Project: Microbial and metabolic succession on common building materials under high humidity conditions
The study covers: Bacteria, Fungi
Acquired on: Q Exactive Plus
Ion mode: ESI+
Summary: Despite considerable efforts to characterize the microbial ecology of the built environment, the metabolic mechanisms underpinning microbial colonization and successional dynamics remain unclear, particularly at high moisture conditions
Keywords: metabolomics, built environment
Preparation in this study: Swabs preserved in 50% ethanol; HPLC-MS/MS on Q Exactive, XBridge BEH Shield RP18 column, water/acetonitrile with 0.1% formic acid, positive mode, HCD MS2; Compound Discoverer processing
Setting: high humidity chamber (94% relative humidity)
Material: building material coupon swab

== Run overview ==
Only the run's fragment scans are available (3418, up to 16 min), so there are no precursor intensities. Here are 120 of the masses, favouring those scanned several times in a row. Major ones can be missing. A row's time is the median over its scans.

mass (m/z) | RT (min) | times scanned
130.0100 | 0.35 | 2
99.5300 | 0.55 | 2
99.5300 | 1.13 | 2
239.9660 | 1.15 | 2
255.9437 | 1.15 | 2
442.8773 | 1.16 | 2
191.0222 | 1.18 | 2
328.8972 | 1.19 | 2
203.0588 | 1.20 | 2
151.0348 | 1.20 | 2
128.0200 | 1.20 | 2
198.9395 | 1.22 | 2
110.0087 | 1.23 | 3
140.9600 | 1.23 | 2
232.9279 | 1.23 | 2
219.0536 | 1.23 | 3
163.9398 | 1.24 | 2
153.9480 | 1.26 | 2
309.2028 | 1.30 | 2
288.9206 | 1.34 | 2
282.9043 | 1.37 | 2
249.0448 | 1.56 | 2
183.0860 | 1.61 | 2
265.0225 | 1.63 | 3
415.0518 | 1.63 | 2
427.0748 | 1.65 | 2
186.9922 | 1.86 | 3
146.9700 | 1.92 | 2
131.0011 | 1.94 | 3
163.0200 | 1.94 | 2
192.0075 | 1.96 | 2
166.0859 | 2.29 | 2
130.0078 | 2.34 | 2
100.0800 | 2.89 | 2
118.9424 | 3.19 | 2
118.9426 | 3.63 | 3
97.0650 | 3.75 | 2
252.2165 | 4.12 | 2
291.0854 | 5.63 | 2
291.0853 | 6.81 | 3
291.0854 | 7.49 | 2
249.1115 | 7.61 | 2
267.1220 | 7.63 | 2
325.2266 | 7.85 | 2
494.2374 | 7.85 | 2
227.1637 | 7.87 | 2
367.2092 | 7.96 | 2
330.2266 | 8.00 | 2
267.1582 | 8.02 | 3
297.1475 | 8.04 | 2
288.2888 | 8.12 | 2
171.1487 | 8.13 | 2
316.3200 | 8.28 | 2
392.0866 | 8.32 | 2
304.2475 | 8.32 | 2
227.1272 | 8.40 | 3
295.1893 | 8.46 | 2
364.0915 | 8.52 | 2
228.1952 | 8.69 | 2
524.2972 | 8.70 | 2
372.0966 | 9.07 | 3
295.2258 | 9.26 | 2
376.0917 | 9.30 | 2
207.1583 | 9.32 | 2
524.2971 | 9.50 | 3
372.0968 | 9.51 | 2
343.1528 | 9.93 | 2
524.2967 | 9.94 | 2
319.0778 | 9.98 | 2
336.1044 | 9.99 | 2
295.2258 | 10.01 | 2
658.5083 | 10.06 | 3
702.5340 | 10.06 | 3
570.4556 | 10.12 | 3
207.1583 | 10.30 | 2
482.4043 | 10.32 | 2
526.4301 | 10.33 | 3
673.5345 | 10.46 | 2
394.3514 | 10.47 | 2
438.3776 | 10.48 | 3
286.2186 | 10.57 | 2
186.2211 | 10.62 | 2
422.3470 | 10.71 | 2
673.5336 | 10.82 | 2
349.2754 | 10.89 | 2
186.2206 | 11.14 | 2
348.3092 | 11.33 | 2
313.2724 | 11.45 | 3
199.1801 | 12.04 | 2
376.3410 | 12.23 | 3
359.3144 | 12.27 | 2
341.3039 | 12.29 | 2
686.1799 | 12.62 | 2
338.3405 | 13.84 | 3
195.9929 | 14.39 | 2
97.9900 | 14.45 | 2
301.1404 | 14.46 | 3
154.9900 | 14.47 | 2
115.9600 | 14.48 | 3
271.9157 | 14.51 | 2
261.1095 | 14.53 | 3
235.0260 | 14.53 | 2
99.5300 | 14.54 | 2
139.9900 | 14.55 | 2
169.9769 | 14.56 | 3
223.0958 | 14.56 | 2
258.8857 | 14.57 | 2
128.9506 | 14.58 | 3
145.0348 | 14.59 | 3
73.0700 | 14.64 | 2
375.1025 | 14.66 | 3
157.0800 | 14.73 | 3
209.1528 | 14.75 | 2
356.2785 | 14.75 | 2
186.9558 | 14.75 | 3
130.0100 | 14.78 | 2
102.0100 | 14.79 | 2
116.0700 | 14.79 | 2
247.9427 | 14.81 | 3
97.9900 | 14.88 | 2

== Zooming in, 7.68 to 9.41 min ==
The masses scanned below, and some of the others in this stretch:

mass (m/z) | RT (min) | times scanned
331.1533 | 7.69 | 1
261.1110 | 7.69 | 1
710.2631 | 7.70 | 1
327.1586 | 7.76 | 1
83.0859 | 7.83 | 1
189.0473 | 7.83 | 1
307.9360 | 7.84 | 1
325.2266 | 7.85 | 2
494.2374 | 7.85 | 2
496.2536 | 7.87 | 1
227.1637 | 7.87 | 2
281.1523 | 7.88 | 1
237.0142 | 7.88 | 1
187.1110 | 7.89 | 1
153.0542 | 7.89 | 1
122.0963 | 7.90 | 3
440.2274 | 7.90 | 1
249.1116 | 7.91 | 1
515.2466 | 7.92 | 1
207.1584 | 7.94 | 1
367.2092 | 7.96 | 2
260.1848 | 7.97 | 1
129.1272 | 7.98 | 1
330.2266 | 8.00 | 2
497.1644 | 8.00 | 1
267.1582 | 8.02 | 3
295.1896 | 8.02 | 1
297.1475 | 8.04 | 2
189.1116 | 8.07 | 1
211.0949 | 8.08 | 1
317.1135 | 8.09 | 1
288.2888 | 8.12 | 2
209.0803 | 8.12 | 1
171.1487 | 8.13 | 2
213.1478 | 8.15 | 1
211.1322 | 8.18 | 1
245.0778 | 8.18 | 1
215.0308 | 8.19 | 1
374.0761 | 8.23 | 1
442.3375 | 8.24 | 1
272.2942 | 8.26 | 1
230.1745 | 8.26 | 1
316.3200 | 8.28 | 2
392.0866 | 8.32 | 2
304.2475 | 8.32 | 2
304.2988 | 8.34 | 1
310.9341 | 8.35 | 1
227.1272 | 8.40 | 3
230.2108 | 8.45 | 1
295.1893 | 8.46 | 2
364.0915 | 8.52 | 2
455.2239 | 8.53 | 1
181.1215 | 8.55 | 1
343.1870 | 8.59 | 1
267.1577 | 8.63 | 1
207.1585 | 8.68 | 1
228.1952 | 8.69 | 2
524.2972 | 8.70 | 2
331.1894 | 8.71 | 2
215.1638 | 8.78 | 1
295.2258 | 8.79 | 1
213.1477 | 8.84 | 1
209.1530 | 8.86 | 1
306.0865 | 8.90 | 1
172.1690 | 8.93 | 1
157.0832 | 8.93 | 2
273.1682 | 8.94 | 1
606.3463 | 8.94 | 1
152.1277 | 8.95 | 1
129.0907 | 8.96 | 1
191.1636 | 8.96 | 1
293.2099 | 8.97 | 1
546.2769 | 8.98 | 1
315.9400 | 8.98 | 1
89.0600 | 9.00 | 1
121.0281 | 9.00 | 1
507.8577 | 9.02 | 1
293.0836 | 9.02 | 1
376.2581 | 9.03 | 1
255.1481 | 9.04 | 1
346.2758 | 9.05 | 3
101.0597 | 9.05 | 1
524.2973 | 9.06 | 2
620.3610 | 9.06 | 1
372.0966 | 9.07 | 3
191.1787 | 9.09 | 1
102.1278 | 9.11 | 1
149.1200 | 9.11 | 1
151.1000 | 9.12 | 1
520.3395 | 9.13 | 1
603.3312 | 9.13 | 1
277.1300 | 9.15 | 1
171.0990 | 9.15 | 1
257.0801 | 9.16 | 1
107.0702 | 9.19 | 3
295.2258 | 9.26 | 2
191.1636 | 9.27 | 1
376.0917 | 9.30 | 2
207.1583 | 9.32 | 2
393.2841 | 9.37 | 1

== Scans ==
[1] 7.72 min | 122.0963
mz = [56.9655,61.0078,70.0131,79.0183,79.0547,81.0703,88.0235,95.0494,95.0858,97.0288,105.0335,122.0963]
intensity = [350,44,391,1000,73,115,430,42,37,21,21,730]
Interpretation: Ion formula C8H12N+; adduct and structure open. This scan alone may not settle the call. Much of the strong signal is not assigned to this ion.

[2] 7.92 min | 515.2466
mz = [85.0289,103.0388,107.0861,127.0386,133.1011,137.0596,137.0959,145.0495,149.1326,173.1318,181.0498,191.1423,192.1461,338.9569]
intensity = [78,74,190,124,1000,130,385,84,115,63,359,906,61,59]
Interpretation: Ion C25H39O11+, likely [M+H]+ of C25H38O11; structure open.
Peak assignments: 85.0289 C4H5O2+; 103.0388 C4H7O3+; 107.0861 C8H11+; 127.0386 C6H7O3+; 133.1011 C10H13+; 137.0596 C8H9O2+; 137.0959 C9H13O+; 145.0495 C6H9O4+; 149.1326 C11H17+; 173.1318 C13H17+; 181.0498 C9H9O4+; 191.1423 C13H19O+
Ranked candidates for C25H38O11 [M+H]+: CC1=CC(=O)CC(C)(C)C1C=CC(C)OC1OC(COC(=O)CC(C)(O)CC(=O)O)C(O)C(O)C1O (in silico) 9%; CC1=CC(=O)CC(C)(C)C1C=CC(C)OC1OC(CO)C(O)C(OC(=O)CC(C)(O)CC(=O)O)C1O (in silico) 7%; not listed 84%

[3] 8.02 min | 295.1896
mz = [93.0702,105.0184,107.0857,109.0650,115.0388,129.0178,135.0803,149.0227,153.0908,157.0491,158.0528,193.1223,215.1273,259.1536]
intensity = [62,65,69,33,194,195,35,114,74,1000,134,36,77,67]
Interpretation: Ion formula probably C17H27O4+.
Peak assignments: 93.0702 C7H9+; 105.0184 C3H5O4+; 107.0857 C8H11+; 115.0388 C5H7O3+; 129.0178 C5H5O4+; 149.0227 C8H5O3+; 153.0908 C9H13O2+; 157.0491 C7H9O4+; 215.1273 C11H19O4+

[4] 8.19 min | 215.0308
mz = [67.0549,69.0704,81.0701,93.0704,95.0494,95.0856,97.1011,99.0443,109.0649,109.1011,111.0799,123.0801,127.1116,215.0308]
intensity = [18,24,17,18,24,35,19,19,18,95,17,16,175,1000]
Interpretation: Ion formula probably C10H8NaO4+. Another ion of the same compound would help confirm this.

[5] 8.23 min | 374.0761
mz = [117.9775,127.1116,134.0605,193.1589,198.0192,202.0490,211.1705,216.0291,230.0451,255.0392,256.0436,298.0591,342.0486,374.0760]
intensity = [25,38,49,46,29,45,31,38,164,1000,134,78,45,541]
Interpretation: Ion formula C20H12N3O5+; adduct and structure open. Another ion of the same compound would help confirm this.
Peak assignments: 230.0451 C12H8NO4+; 255.0392 C13H7N2O4+; 374.0760 precursor

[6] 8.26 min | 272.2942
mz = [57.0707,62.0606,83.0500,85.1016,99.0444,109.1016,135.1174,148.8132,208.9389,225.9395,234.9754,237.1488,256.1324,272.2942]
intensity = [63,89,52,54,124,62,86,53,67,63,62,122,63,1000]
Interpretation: Ion formula probably C17H38NO+. The call may need more than this one scan.

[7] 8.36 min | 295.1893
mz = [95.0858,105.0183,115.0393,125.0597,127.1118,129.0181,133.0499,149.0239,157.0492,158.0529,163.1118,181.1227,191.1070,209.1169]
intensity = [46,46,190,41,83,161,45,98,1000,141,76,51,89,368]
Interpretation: Ion formula probably C17H27O4+.
Peak assignments: 95.0858 C7H11+; 105.0183 C3H5O4+; 115.0393 C5H7O3+; 125.0597 C7H9O2+; 127.1118 C8H15O+; 129.0181 C5H5O4+; 133.0499 C5H9O4+; 149.0239 C8H5O3+; 157.0492 C7H9O4+; 163.1118 C11H15O+; 181.1227 C11H17O2+; 191.1070 C12H15O2+; 209.1169 C12H17O3+

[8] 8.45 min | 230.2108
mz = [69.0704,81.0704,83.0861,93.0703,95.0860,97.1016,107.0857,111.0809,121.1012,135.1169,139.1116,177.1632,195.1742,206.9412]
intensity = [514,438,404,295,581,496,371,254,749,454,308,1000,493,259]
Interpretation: Ion formula C13H28NO2+; adduct and structure open.
Peak assignments: 69.0704 C5H9+; 81.0704 C6H9+; 83.0861 C6H11+; 93.0703 C7H9+; 95.0860 C7H11+; 97.1016 C7H13+; 107.0857 C8H11+; 111.0809 C7H11O+; 121.1012 C9H13+; 135.1169 C10H15+; 177.1632 C13H21+; 195.1742 C13H23O+

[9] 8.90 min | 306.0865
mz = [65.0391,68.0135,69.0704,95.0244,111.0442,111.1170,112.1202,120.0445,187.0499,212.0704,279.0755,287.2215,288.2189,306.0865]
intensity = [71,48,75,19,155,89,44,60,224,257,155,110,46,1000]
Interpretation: Ion C17H12N3O3+, likely [M+H]+ of C17H11N3O3; structure open.
Peak assignments: 65.0391 C5H5+; 68.0135 C3H2NO+; 95.0244 C4H3N2O+; 120.0445 C7H6NO+; 187.0499 C10H7N2O2+; 212.0704 C13H10NO2+; 279.0755 C16H11N2O3+; 306.0865 precursor

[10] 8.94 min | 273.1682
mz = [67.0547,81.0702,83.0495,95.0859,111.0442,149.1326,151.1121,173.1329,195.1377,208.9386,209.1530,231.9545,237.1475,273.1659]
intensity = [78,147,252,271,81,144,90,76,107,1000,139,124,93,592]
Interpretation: Mass differences fit CH2O2 + H2O to 209.1530. Small ions: 173.1329 C13H17+, 151.1121 C10H15O+, 149.1326 C11H17+, 111.0442 C6H7O2+, 95.0859 C7H11+, 83.0495 C5H7O+, 81.0702 C6H9+, 67.0547 C5H7+.

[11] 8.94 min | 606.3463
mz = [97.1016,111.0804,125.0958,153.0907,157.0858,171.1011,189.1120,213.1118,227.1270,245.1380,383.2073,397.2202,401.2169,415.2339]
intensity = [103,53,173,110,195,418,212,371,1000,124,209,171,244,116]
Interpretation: Ion formula probably C29H52NO12+.
Peak assignments: 97.1016 C7H13+; 111.0804 C7H11O+; 125.0958 C8H13O+; 153.0907 C9H13O2+; 157.0858 C8H13O3+; 171.1011 C9H15O3+; 189.1120 C9H17O4+; 213.1118 C11H17O4+; 227.1270 C12H19O4+; 245.1380 C12H21O5+; 383.2073 C20H31O7+; 397.2202 C21H33O7+; 401.2169 C20H33O8+; 415.2339 C21H35O8+

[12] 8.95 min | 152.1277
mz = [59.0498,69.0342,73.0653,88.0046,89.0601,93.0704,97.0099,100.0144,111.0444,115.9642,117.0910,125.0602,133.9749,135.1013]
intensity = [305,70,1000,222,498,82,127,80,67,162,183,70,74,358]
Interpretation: Tentatively 2-(2-Ethoxyethoxy)ethanol, CCOCCOCCO (C6H14O3, [M+NH4]+). This scan alone may not settle the call.
Peak assignments: 59.0498 C3H7O+; 69.0342 C4H5O+; 73.0653 C4H9O+; 89.0601 C4H9O2+; 117.0910 C6H13O2+; 135.1013 C6H15O3+
Ranked candidates for C6H14O3 [M+NH4]+: 2-(2-Ethoxyethoxy)ethanol, CCOCCOCCO 61%; not listed 39%

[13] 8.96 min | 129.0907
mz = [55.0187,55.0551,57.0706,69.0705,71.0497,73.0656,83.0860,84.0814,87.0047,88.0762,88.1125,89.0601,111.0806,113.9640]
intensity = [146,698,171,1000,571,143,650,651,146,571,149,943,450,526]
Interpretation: Mass differences fit H2O to 111.0806, CH2O2 to 83.0860, C2H4O2 to 69.0705. Small ions: 111.0806 C7H11O+, 89.0601 C4H9O2+, 88.0762 C4H10NO+, 84.0814 C5H10N+, 83.0860 C6H11+, 73.0656 C4H9O+, 71.0497 C4H7O+, 69.0705 C5H9+, 57.0706 C4H9+, 55.0551 C4H7+, 55.0187 C3H3O+.

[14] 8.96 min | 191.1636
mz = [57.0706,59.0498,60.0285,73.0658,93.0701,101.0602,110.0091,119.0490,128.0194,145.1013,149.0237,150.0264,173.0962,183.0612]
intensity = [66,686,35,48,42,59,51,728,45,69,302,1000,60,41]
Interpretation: Ion formula probably C10H23O3+. Much of the strong signal is not assigned to this ion.

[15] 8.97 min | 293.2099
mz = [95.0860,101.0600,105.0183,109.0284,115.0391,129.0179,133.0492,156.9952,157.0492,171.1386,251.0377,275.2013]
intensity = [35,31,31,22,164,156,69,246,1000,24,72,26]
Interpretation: Ion formula C18H29O3+; adduct and structure open. This scan alone may not settle the call. Much of the strong signal is not assigned to this ion.

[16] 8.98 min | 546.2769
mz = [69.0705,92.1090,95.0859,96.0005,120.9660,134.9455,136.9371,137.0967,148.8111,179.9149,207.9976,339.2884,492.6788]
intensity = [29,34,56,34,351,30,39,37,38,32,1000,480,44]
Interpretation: Probably LPS 18:1, C24H46NO9P, as [M+Na]+.
Peak assignments: 95.0859 C7H11+; 207.9976 C3H8NNaO6P+

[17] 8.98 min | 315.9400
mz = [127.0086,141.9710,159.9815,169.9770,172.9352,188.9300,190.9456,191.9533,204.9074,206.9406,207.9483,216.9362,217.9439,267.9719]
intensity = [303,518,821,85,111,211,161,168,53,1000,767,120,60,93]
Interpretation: Likely inorganic or metal-containing ion.

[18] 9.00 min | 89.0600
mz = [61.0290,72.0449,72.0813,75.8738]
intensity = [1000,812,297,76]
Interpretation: Ion formula probably C4H9O2+. Possibly formed in the source. Much of the strong signal is not assigned to this ion.

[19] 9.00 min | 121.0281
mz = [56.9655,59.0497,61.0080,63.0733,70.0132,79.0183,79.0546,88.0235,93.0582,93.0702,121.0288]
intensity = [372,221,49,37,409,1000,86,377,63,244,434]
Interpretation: Ion formula probably C7H5O2+. This scan alone may not settle the call. Much of the strong signal is not assigned to this ion.

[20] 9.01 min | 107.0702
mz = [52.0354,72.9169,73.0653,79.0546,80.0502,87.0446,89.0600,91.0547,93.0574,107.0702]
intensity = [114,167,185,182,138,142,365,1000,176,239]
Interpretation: Ion formula C4H11O3+; adduct and structure open. This scan alone may not settle the call. Much of the strong signal is not assigned to this ion.

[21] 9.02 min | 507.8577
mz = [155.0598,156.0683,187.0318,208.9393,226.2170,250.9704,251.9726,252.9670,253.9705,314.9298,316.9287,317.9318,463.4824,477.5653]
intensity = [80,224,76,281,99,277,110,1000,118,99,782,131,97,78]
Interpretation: Likely inorganic or metal-containing ion.

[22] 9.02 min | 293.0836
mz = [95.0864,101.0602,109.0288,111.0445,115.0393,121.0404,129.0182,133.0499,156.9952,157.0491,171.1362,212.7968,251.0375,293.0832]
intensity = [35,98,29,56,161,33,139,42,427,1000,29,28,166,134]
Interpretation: Likely 4-((4-Isopropoxyphenyl)sulfonyl)phenol, CC(C)Oc1ccc(S(=O)(=O)c2ccc(O)cc2)cc1 (C15H16O4S, [M+H]+). Likely class: Benzene and substituted derivatives.
Peak assignments: 101.0602 C5H9O2+; 111.0445 C6H7O2+; 115.0393 C5H7O3+; 129.0182 C5H5O4+; 133.0499 C5H9O4+; 156.9952 C6H5O3S+ (piece *S(=O)(=O)c1ccc(O)cc1); 157.0491 C7H9O4+; 251.0375 C12H11O4S+; 293.0832 precursor
Ranked candidates for C15H16O4S [M+H]+: 4-((4-Isopropoxyphenyl)sulfonyl)phenol, CC(C)Oc1ccc(S(=O)(=O)c2ccc(O)cc2)cc1 87%; not listed 13%

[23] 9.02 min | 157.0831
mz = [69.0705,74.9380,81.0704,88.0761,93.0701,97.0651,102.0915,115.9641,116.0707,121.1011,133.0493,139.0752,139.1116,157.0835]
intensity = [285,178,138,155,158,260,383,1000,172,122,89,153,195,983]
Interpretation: Ion formula probably C6H14NaO3+. Another ion of the same compound would help confirm this. Much of the strong signal is not assigned to this ion.

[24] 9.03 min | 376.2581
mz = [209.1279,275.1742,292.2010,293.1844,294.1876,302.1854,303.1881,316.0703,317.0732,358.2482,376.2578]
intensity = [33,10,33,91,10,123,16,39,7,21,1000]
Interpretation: Tentatively CC(C)(C)C(=O)Nc1cc(NC(=O)C(C)(C)C)cc(NC(=O)C(C)(C)C)c1 (C21H33N3O3, [M+H]+).
Peak assignments: 209.1279 C11H17N2O2+; 275.1742 C16H23N2O2+; 292.2010 C16H26N3O2+; 293.1844 C16H25N2O3+; 302.1854 C17H24N3O2+; 358.2482 C21H32N3O2+; 376.2578 precursor
Ranked candidates for C21H33N3O3 [M+H]+: CC(C)(C)C(=O)Nc1cc(NC(=O)C(C)(C)C)cc(NC(=O)C(C)(C)C)c1 53%; CC(C)CC(=O)Nc1cc(NC(=O)C(C)(C)C)cc(NC(=O)C(C)(C)C)c1 4%; not listed 43%

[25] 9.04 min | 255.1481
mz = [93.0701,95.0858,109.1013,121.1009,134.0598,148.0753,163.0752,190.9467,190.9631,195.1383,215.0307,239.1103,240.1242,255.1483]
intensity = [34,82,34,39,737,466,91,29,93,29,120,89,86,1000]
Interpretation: Ion formula probably C16H19N2O+.
Peak assignments: 93.0701 C7H9+; 95.0858 C7H11+; 109.1013 C8H13+; 121.1009 C9H13+; 134.0598 C8H8NO+; 148.0753 C9H10NO+; 255.1483 precursor
Ranked candidates for C16H18N2O [M+H]+: N,N-dimethyl-4-[4-(methylamino)benzoyl]aniline, CNc1ccc(C(=O)c2ccc(N(C)C)cc2)cc1 48%; not listed 52%

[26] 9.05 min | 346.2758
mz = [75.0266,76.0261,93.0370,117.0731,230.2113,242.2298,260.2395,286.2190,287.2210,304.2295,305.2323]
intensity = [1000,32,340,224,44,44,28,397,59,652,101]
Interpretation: Mass differences fit C3H6 to 304.2295. Ranked ion formulas (unconfirmed): C19H40NO2S+ 0.11.

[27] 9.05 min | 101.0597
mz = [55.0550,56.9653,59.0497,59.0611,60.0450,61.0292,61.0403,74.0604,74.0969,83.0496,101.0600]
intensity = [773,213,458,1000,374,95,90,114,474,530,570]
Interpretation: Ion formula C5H9O2+; adduct and structure open.

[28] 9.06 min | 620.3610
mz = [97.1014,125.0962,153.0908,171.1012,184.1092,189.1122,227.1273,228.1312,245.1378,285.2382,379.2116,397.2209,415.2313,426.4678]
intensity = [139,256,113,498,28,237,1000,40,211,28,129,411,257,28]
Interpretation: Ion formula probably C30H54NO12+.
Peak assignments: 97.1014 C7H13+; 125.0962 C8H13O+; 153.0908 C9H13O2+; 171.1012 C9H15O3+; 189.1122 C9H17O4+; 227.1273 C12H19O4+; 245.1378 C12H21O5+; 397.2209 C21H33O7+; 415.2313 C21H35O8+

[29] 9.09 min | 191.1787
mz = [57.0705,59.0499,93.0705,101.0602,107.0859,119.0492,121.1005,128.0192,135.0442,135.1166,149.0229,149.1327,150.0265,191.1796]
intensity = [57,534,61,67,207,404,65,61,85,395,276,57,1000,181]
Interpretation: Ion formula probably C14H23+. This scan alone may not settle the call. Much of the strong signal is not assigned to this ion.

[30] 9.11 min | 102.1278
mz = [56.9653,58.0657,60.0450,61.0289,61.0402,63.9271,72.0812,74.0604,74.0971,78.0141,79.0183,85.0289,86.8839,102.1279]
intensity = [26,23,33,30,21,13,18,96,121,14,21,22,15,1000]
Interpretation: Ion formula C6H16N+; adduct and structure open. This scan alone may not settle the call.

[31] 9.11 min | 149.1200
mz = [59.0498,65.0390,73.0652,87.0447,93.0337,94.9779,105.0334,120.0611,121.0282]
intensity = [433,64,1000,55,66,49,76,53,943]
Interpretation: Unassigned.

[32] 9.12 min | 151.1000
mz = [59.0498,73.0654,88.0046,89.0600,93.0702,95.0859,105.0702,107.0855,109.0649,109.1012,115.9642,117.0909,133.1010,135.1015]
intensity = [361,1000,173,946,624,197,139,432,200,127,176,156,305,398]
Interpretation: Small ions: 109.1012 C8H13+, 109.0649 C7H9O+, 107.0855 C8H11+, 105.0702 C8H9+, 95.0859 C7H11+, 93.0702 C7H9+.

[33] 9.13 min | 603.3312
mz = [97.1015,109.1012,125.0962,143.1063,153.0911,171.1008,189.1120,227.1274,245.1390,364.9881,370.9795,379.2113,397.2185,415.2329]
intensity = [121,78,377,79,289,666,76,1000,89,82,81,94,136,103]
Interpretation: Ion formula probably C30H51O12+.
Peak assignments: 97.1015 C7H13+; 109.1012 C8H13+; 125.0962 C8H13O+; 143.1063 C8H15O2+; 153.0911 C9H13O2+; 171.1008 C9H15O3+; 189.1120 C9H17O4+; 227.1274 C12H19O4+; 245.1390 C12H21O5+; 379.2113 C21H31O6+; 415.2329 C21H35O8+

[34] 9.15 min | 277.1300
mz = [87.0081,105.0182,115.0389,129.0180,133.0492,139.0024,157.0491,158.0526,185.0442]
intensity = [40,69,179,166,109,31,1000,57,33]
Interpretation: Small ions: 115.0389 C5H7O3+, 105.0182 C3H5O4+.

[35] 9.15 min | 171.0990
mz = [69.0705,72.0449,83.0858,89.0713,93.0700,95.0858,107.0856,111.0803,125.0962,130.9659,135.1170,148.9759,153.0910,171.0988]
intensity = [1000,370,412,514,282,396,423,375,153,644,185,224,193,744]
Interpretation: No annotation.

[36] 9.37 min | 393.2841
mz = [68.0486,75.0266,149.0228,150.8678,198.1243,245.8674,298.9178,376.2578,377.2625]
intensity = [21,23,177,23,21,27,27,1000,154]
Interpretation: Ion formula probably C21H37N4O3+.
Peak assignments: 149.0228 C8H5O3+; 376.2578 C21H34N3O3+
Ranked candidates for C21H33N3O3 [M+NH4]+: CC(C)(C)C(=O)Nc1cc(NC(=O)C(C)(C)C)cc(NC(=O)C(C)(C)C)c1 25%; not listed 75%

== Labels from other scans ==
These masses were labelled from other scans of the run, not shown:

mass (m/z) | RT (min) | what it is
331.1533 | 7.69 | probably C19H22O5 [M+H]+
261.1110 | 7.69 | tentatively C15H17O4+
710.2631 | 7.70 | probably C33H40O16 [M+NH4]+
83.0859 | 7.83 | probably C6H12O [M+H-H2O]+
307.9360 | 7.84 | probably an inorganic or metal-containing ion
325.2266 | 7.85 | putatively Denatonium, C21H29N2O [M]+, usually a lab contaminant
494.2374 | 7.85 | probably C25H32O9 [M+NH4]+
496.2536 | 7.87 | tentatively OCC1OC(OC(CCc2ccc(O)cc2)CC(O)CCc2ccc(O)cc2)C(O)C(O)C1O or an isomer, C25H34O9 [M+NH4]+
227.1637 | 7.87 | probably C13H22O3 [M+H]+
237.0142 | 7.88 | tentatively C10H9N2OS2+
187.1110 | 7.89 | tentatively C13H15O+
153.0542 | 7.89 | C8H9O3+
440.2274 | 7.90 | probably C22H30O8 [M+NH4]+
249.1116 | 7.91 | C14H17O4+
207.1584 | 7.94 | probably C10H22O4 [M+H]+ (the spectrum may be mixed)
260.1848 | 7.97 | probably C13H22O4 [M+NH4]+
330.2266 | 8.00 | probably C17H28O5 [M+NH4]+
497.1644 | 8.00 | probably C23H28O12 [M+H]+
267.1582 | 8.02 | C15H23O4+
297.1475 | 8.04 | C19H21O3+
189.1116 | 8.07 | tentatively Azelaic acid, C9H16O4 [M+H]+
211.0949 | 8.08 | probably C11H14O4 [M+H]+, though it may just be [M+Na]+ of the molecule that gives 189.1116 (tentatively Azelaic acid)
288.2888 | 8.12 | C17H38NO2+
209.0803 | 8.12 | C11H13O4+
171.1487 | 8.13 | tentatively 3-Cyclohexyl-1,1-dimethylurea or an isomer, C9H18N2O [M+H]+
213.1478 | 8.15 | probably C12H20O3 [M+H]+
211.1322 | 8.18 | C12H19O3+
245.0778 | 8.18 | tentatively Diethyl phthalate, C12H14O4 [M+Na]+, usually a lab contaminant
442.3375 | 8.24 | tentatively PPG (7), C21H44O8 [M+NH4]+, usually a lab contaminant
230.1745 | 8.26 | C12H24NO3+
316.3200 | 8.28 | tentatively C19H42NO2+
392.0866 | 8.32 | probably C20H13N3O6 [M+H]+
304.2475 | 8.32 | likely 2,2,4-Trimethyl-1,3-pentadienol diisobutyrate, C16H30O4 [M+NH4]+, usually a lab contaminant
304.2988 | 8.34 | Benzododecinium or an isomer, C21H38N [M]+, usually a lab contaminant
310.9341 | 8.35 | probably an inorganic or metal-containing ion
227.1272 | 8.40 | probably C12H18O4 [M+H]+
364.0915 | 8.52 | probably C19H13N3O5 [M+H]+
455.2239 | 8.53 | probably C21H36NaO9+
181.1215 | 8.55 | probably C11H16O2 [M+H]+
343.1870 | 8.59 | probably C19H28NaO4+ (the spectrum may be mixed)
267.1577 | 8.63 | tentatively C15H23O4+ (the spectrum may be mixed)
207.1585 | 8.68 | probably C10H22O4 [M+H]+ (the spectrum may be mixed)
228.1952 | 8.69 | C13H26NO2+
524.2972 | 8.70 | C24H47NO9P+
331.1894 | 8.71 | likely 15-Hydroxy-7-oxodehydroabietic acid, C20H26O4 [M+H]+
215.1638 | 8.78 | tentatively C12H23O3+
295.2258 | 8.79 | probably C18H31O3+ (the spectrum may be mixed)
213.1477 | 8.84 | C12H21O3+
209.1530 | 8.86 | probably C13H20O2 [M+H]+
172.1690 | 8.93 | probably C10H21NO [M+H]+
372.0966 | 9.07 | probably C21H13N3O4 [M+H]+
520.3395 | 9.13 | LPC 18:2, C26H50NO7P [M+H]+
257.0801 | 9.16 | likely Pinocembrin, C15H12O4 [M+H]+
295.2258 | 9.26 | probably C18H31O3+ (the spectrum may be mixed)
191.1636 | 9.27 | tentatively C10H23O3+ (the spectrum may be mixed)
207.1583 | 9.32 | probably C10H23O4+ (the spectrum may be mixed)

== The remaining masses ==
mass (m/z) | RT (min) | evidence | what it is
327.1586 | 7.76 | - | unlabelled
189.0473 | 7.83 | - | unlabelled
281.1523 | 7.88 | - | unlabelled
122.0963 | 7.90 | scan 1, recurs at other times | probably C8H12N+ (the spectrum may be mixed) (perhaps background, or a peak's tail)
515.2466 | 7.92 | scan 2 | probably C25H38O11 [M+H]+
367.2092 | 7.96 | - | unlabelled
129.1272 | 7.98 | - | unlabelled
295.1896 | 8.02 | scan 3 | tentatively C17H27O4+
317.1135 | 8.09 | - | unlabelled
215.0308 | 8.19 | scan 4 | tentatively C10H8NaO4+
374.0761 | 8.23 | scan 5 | probably C20H12N3O5+
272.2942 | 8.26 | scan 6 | tentatively C17H38NO+
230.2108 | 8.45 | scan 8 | C13H28NO2+
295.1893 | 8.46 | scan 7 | tentatively C17H27O4+
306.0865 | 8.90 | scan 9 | probably C17H11N3O3 [M+H]+
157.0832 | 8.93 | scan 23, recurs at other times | tentatively C6H14NaO3+ (the spectrum may be mixed) (perhaps background, or a peak's tail)
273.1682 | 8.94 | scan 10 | unlabelled
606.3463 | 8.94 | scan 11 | tentatively C29H52NO12+
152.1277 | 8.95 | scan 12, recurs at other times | tentatively 2-(2-Ethoxyethoxy)ethanol, C6H14O3 [M+NH4]+, usually a lab contaminant (perhaps background, or a peak's tail)
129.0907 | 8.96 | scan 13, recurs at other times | unlabelled (perhaps background, or a peak's tail)
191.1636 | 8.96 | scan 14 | tentatively C10H23O3+ (the spectrum may be mixed)
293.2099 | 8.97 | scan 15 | probably C18H29O3+ (the spectrum may be mixed)
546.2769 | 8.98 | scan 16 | likely LPS 18:1, C24H46NO9P [M+Na]+
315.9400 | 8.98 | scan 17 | probably an inorganic or metal-containing ion
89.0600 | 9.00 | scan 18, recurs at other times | tentatively C4H9O2+ (the spectrum may be mixed) (perhaps background, or a peak's tail)
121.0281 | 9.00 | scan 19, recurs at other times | tentatively C7H5O2+ (the spectrum may be mixed) (perhaps background, or a peak's tail)
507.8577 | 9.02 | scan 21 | probably an inorganic or metal-containing ion
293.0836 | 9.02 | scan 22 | likely 4-((4-Isopropoxyphenyl)sulfonyl)phenol, C15H16O4S [M+H]+, usually a lab contaminant
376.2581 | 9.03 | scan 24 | tentatively CC(C)(C)C(=O)Nc1cc(NC(=O)C(C)(C)C)cc(NC(=O)C(C)(C)C)c1, C21H33N3O3 [M+H]+, usually a lab contaminant
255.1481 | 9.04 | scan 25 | tentatively C16H19N2O+
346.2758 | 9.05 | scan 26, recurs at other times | unlabelled (perhaps background, or a peak's tail)
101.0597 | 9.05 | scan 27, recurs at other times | probably C5H9O2+ (perhaps background, or a peak's tail)
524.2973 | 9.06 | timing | probably [M+H]+ of the molecule that gives 546.2769 (likely LPS 18:1)
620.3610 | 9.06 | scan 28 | tentatively C30H54NO12+
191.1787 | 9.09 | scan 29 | tentatively C14H23+ (the spectrum may be mixed)
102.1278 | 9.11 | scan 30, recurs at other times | probably C6H16N+ (perhaps background, or a peak's tail)
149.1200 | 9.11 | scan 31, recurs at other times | unlabelled (perhaps background, or a peak's tail)
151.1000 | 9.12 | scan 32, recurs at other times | unlabelled (perhaps background, or a peak's tail)
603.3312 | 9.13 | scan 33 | tentatively C30H51O12+
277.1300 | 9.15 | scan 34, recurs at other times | unlabelled (perhaps background, or a peak's tail)
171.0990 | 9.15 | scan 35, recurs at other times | unlabelled (perhaps background, or a peak's tail)
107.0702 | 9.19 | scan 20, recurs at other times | probably C4H11O3+ (the spectrum may be mixed) (perhaps background, or a peak's tail)
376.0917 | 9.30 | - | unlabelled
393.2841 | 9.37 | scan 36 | tentatively C21H37N4O3+

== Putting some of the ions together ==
- At 8.98 min, 2 masses probably come from one molecule, likely LPS 18:1 (C24H46NO9P): 546.2769 [M+Na]+ and 524.2973 [M+H]+.